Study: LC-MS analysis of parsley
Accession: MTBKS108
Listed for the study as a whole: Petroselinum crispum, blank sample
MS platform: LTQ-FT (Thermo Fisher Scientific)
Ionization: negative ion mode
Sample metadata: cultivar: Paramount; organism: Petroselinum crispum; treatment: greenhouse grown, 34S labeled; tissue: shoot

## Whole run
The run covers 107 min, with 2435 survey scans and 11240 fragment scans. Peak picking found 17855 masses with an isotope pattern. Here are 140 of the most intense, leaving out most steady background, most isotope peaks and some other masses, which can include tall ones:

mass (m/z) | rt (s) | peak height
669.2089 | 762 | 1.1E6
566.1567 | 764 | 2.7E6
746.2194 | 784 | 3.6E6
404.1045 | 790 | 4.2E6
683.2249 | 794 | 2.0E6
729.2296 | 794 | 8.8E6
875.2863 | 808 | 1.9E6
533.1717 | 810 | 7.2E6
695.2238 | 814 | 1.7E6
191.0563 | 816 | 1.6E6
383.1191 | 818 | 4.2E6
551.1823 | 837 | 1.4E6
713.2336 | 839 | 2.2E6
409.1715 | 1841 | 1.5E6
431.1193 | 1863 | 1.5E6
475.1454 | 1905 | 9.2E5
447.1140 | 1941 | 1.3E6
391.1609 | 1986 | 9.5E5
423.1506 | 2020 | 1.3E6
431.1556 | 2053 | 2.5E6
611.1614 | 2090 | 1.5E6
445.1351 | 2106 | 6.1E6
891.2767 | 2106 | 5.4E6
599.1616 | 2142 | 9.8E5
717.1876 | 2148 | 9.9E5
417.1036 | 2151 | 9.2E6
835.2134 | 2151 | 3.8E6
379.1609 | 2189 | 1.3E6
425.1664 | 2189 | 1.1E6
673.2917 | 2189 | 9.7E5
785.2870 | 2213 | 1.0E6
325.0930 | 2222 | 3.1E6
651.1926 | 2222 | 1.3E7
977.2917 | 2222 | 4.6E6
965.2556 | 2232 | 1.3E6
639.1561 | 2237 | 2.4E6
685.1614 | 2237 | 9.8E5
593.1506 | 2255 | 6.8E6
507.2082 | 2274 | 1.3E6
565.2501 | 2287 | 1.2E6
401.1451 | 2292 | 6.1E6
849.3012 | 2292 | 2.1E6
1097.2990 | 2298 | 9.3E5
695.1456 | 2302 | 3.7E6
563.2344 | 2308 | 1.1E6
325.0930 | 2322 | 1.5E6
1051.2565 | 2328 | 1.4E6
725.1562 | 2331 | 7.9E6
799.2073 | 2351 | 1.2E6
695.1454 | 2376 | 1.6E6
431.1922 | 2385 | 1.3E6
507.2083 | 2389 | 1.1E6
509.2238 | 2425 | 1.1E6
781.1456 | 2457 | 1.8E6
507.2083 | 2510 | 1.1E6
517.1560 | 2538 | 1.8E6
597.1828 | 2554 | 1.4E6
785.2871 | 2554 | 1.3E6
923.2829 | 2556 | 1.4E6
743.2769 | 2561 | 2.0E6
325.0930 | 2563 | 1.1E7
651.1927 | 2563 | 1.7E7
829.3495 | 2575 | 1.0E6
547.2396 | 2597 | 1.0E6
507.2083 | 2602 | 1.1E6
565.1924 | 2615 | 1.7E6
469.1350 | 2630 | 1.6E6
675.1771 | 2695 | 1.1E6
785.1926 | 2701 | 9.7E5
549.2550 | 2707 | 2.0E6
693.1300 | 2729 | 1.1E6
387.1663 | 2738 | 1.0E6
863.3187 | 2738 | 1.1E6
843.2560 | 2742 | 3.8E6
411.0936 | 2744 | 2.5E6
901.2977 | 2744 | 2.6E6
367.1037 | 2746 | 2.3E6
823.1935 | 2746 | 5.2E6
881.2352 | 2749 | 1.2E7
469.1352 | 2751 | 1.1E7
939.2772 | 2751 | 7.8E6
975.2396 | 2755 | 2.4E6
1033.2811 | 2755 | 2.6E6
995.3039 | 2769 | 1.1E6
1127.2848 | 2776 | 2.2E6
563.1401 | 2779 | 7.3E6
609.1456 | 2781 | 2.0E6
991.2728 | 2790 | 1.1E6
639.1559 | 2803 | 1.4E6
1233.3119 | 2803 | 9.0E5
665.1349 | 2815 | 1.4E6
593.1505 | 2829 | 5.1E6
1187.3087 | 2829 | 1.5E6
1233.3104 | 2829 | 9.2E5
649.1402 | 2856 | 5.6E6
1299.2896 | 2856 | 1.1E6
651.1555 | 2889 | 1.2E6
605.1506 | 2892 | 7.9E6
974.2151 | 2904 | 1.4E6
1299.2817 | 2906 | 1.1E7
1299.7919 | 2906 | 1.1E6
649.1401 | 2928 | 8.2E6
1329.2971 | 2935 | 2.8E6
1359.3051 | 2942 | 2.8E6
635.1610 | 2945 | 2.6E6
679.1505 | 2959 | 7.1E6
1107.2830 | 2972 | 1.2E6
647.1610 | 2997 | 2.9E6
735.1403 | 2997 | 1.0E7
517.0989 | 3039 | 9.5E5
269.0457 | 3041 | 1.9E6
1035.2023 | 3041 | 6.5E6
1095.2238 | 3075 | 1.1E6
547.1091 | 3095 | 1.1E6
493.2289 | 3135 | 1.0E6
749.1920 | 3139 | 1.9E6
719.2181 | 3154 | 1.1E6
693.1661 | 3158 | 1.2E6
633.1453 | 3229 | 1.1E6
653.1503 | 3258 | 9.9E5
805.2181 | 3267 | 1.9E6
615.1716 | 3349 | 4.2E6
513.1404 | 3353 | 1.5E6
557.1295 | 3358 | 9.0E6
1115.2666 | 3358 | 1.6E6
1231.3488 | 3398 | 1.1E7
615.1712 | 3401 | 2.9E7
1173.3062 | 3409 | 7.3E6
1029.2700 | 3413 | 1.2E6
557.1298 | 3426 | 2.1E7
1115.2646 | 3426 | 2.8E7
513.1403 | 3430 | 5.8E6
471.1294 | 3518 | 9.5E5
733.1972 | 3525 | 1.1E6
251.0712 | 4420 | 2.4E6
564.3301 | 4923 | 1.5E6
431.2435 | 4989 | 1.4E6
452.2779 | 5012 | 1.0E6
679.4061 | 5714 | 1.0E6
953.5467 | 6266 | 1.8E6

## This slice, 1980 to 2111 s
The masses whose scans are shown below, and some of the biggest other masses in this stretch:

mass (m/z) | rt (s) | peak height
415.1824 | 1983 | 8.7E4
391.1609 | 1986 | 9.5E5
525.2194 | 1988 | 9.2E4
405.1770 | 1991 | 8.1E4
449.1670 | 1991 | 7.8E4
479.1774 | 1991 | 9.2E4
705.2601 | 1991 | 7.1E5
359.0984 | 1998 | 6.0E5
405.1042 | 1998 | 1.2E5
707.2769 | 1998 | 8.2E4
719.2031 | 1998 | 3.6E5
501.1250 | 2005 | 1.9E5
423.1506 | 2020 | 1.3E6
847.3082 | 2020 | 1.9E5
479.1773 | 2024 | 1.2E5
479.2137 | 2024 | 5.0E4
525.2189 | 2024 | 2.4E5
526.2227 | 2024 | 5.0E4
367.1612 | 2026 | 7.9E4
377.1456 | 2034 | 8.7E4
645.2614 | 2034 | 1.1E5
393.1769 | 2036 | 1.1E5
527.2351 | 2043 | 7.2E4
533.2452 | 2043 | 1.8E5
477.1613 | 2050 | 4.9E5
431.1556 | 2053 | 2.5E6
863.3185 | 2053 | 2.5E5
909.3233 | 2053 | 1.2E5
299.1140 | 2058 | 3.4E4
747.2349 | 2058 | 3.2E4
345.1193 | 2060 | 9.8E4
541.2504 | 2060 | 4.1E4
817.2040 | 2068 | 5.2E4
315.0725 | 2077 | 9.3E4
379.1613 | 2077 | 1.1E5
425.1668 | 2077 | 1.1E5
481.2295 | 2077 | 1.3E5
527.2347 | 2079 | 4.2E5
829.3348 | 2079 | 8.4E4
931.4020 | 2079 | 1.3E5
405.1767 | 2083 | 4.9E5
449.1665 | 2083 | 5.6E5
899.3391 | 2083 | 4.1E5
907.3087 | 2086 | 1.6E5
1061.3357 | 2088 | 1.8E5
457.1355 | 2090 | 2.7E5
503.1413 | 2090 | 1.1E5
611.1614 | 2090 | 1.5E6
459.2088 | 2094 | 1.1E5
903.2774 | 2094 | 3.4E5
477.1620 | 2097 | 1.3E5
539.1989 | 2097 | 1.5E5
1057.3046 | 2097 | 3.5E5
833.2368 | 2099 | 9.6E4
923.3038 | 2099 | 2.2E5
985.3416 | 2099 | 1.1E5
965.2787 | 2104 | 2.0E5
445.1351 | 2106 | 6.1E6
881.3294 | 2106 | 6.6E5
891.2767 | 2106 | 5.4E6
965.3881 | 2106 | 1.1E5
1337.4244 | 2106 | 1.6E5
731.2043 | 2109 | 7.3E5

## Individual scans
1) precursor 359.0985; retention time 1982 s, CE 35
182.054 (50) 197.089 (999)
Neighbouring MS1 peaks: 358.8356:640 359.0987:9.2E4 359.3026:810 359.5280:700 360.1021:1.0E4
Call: Ion formula C15H19O10-; adduct and structure open. This scan alone may not settle the call.

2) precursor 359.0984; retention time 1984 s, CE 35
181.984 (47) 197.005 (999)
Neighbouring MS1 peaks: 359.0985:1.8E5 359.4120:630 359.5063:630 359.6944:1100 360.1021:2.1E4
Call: Ion formula C15H19O10-; adduct and structure open. This scan alone may not settle the call. Some main peaks are unassigned, so the spectrum may be mixed.

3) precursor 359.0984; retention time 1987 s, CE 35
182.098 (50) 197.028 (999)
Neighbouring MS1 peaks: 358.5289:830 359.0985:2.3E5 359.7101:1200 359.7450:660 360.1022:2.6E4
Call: Ion formula C15H19O10-; adduct and structure open. This scan alone may not settle the call. Some main peaks are unassigned, so the spectrum may be mixed.

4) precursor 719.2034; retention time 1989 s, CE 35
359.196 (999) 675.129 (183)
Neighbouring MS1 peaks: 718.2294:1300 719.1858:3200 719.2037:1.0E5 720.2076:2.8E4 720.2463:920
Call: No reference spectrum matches. Ranked ion formulas (unconfirmed): C43H31N2O9-, score 0.33.

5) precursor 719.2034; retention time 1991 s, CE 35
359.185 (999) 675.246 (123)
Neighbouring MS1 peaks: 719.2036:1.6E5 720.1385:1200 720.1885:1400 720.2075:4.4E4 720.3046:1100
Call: Tentative composition C30H39O20-. This scan alone may not settle the call.
Annotated peaks:
  359.185 C21H27O5-

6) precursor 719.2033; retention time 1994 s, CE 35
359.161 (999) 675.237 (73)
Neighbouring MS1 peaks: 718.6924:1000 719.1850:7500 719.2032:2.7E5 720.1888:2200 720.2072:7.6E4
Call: Tentative composition C30H39O20-. This scan alone may not settle the call. Some main peaks are unassigned, so the spectrum may be mixed.

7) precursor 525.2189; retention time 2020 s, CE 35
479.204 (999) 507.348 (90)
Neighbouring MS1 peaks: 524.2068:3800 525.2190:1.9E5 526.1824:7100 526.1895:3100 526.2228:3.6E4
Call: Tentative composition C22H37O14-. This scan alone may not settle the call. Some main peaks are unassigned, so the spectrum may be mixed.

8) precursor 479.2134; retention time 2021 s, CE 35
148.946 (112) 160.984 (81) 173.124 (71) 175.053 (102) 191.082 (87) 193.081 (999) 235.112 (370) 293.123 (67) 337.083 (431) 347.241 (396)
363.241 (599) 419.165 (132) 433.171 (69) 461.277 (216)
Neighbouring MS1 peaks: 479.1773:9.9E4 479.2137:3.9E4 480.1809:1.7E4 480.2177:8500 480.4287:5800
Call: Tentative composition C21H35O12-. Another ion of the same compound would help confirm this. Some main peaks are unassigned, so the spectrum may be mixed. The spectrum may be mixed.

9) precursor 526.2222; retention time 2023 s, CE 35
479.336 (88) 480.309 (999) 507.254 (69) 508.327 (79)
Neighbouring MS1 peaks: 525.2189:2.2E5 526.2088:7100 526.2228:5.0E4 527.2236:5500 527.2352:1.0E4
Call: Tentative composition C22H37O14-. What was isolated is the M+1 isotope of that ion.

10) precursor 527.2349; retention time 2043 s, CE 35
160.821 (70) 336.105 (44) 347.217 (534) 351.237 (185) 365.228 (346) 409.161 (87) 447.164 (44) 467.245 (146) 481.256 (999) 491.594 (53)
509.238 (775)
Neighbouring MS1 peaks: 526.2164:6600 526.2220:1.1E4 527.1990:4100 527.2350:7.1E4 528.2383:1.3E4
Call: Tentative composition C22H39O14-. This scan alone may not settle the call. Some main peaks are unassigned, so the spectrum may be mixed.

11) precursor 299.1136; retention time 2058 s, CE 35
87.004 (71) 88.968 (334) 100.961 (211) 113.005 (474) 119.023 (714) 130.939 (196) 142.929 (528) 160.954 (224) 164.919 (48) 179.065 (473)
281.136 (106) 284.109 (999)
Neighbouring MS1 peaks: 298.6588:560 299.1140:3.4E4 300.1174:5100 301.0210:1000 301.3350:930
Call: Tentative composition C14H19O7-. Some main peaks are unassigned, so the spectrum may be mixed.

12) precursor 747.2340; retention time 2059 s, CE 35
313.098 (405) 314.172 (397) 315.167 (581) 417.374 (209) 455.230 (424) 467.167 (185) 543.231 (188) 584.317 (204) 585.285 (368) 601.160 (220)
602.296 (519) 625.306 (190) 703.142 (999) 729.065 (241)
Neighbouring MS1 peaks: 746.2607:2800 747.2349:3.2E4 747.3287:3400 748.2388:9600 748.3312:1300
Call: Tentative composition C32H43O20-. This scan alone may not settle the call. Some main peaks are unassigned, so the spectrum may be mixed.

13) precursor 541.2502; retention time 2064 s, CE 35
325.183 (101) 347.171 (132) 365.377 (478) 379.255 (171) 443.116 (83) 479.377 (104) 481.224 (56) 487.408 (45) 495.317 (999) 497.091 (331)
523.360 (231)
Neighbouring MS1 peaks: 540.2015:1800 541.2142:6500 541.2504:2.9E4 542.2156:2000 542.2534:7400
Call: Tentative composition C23H41O14-. Some main peaks are unassigned, so the spectrum may be mixed.

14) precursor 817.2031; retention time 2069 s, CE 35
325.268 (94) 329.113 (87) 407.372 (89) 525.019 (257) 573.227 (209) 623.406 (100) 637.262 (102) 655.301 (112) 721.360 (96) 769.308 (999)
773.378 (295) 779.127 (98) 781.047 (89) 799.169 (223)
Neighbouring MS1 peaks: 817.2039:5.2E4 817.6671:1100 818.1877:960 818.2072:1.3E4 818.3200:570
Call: Tentative composition C34H41O23-. This scan alone may not settle the call. Some main peaks are unassigned, so the spectrum may be mixed.

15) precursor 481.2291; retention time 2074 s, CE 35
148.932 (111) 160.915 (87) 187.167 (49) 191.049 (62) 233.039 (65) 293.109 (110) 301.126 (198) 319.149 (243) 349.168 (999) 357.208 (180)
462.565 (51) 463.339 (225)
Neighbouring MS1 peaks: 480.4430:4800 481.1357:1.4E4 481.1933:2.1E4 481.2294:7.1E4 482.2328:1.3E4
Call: Tentative composition C21H37O12-. This scan alone may not settle the call.

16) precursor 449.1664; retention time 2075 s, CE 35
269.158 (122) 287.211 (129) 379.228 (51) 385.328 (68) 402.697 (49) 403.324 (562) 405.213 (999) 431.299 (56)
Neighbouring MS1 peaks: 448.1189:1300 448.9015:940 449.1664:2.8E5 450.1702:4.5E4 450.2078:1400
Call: Tentative composition C19H29O12-. This scan alone may not settle the call. Some main peaks are unassigned, so the spectrum may be mixed.

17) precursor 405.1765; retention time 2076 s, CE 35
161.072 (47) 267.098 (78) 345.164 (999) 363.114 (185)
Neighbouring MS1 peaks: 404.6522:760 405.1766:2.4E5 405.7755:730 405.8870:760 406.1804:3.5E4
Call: Tentative composition C18H29O10-. This scan alone may not settle the call. Some main peaks are unassigned, so the spectrum may be mixed.

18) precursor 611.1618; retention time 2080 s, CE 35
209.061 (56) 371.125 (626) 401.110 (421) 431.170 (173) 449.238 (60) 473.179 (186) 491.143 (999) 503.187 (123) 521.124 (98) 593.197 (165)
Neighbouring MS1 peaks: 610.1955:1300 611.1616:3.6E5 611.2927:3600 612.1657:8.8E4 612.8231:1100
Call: Tentative composition C27H31O16-. This scan alone may not settle the call.
Candidates for C27H32O16 [M-H]-, with the chance of each:
  Hydroxysafflor Yellow A, O=C1C(=C(O)C=Cc2ccc(O)cc2)C(O)=C(C2OC(CO)C(O)C(O)C2O)C(=O)C1(O)C1OC(CO)C(O)C(O)C1O, p=0.27
  other, p=0.73
Annotated peaks:
  491.143 C20H27O14-
  431.170 C23H27O8-
  401.110 C17H21O11-
  209.061 C14H9O2-

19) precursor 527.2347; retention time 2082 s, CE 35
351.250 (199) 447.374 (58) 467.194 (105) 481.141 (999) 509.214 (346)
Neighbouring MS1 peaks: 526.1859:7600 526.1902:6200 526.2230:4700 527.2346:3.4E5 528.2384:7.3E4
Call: Tentative composition C22H39O14-. This scan alone may not settle the call. Some main peaks are unassigned, so the spectrum may be mixed.

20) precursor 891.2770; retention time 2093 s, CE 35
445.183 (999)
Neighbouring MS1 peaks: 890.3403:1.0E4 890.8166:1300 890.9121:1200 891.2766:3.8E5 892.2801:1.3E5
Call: Tentative composition C38H51O24-. This scan alone may not settle the call.
Annotated peaks:
  445.183 C31H25O3-

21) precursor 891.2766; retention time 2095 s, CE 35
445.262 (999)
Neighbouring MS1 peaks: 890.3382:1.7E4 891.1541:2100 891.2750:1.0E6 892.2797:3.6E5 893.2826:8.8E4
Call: Tentative composition C38H51O24-. This scan alone may not settle the call.

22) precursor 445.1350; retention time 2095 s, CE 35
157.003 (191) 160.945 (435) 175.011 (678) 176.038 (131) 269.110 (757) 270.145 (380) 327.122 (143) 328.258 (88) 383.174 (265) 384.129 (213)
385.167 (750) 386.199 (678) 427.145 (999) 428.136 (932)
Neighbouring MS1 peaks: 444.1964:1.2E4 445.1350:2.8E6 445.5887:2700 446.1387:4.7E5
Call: Tentative composition C19H25O12-. This scan alone may not settle the call. Some main peaks are unassigned, so the spectrum may be mixed.

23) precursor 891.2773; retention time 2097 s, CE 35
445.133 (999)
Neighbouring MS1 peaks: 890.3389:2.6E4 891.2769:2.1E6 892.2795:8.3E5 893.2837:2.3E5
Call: Tentative composition C38H51O24-.
Annotated peaks:
  445.133 C19H25O12-

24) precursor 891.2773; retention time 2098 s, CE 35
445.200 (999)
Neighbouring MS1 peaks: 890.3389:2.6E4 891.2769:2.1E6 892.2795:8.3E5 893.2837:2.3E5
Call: Tentative composition C38H51O24-. This scan alone may not settle the call.

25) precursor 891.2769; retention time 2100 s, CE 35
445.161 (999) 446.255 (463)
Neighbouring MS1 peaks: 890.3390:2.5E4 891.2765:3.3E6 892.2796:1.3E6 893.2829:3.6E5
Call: Tentative composition C38H51O24-. This scan alone may not settle the call.
Annotated peaks:
  445.161 C34H21O-

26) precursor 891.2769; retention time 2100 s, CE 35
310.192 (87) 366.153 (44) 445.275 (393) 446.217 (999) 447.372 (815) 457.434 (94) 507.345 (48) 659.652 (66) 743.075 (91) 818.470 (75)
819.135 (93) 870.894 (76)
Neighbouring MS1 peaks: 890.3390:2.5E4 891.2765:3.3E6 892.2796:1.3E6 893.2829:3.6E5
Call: Tentative composition C38H51O24-. This scan alone may not settle the call.
Annotated peaks:
  446.217 C21H34O10-•
  445.275 C30H37O3-

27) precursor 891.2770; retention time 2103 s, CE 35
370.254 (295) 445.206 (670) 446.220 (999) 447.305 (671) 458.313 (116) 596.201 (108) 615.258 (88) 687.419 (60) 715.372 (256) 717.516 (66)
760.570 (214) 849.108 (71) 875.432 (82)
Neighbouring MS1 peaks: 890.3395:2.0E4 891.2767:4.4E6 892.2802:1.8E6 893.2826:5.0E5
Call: Tentative composition C38H51O24-. This scan alone may not settle the call.

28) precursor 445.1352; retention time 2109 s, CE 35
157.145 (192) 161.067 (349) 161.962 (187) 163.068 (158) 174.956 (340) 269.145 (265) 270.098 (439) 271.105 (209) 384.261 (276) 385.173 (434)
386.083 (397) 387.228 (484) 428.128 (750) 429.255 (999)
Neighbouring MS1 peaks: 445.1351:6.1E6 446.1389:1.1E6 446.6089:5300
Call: Elutes with scan 23, whose fragments include this mass, so it may be a piece formed before the scan. Going by this scan only: Tentative composition C19H25O12-. This scan alone may not settle the call. Some main peaks are unassigned, so the spectrum may be mixed.

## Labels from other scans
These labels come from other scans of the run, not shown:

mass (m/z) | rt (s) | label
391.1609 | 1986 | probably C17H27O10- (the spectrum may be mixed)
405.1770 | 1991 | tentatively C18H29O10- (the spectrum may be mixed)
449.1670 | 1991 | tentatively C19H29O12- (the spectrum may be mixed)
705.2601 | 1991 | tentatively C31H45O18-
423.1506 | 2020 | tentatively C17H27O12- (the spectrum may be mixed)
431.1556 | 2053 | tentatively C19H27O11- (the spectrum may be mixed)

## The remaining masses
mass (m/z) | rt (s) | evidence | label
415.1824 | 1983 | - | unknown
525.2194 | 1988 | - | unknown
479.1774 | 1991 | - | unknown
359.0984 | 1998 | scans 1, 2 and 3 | probably C15H19O10-
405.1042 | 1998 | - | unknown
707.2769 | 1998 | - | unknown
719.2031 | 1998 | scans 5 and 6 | tentatively C30H39O20-
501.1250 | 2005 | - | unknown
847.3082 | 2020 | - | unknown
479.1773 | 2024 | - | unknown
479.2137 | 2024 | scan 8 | tentatively C21H35O12- (the spectrum may be mixed)
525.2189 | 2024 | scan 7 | tentatively C22H37O14- (the spectrum may be mixed)
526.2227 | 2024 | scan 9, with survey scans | probably an isotope peak of 525.2189
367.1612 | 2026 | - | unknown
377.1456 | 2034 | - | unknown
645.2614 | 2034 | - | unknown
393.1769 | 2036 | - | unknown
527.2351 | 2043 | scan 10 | tentatively C22H39O14- (the spectrum may be mixed)
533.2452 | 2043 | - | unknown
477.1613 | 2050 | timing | probably [M+HCOO]- of the molecule that gives 431.1556 (tentatively C19H28O11)
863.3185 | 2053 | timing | probably [2M-H]- of the molecule that gives 431.1556 (tentatively C19H28O11)
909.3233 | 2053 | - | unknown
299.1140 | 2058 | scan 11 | tentatively C14H19O7- (the spectrum may be mixed)
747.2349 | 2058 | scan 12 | tentatively C32H43O20- (the spectrum may be mixed)
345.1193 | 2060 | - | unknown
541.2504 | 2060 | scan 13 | tentatively C23H41O14- (the spectrum may be mixed)
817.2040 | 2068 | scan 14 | tentatively C34H41O23- (the spectrum may be mixed)
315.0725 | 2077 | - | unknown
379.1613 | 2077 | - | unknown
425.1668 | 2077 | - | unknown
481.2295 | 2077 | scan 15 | tentatively C21H37O12-
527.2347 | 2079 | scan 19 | tentatively C22H39O14- (the spectrum may be mixed)
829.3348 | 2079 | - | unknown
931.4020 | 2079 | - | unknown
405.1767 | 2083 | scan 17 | tentatively C18H29O10- (the spectrum may be mixed)
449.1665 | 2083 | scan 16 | tentatively C19H29O12- (the spectrum may be mixed)
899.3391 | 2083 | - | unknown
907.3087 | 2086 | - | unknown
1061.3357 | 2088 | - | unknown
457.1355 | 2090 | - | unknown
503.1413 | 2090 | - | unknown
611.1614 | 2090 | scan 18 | tentatively C27H31O16-
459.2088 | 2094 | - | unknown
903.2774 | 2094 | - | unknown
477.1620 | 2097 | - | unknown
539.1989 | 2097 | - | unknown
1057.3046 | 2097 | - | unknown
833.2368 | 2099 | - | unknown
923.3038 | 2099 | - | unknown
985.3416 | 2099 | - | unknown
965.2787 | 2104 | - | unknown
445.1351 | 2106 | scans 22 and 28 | tentatively C19H25O12- (the spectrum may be mixed)
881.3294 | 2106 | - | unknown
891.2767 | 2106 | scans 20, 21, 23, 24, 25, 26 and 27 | tentatively C38H51O24-
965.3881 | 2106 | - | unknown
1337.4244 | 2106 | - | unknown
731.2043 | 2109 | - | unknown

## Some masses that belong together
- At 2053 s, 3 masses probably come from one molecule, C19H28O11: 431.1556 [M-H]-, 477.1613 [M+HCOO]- and 863.3185 [2M-H]-.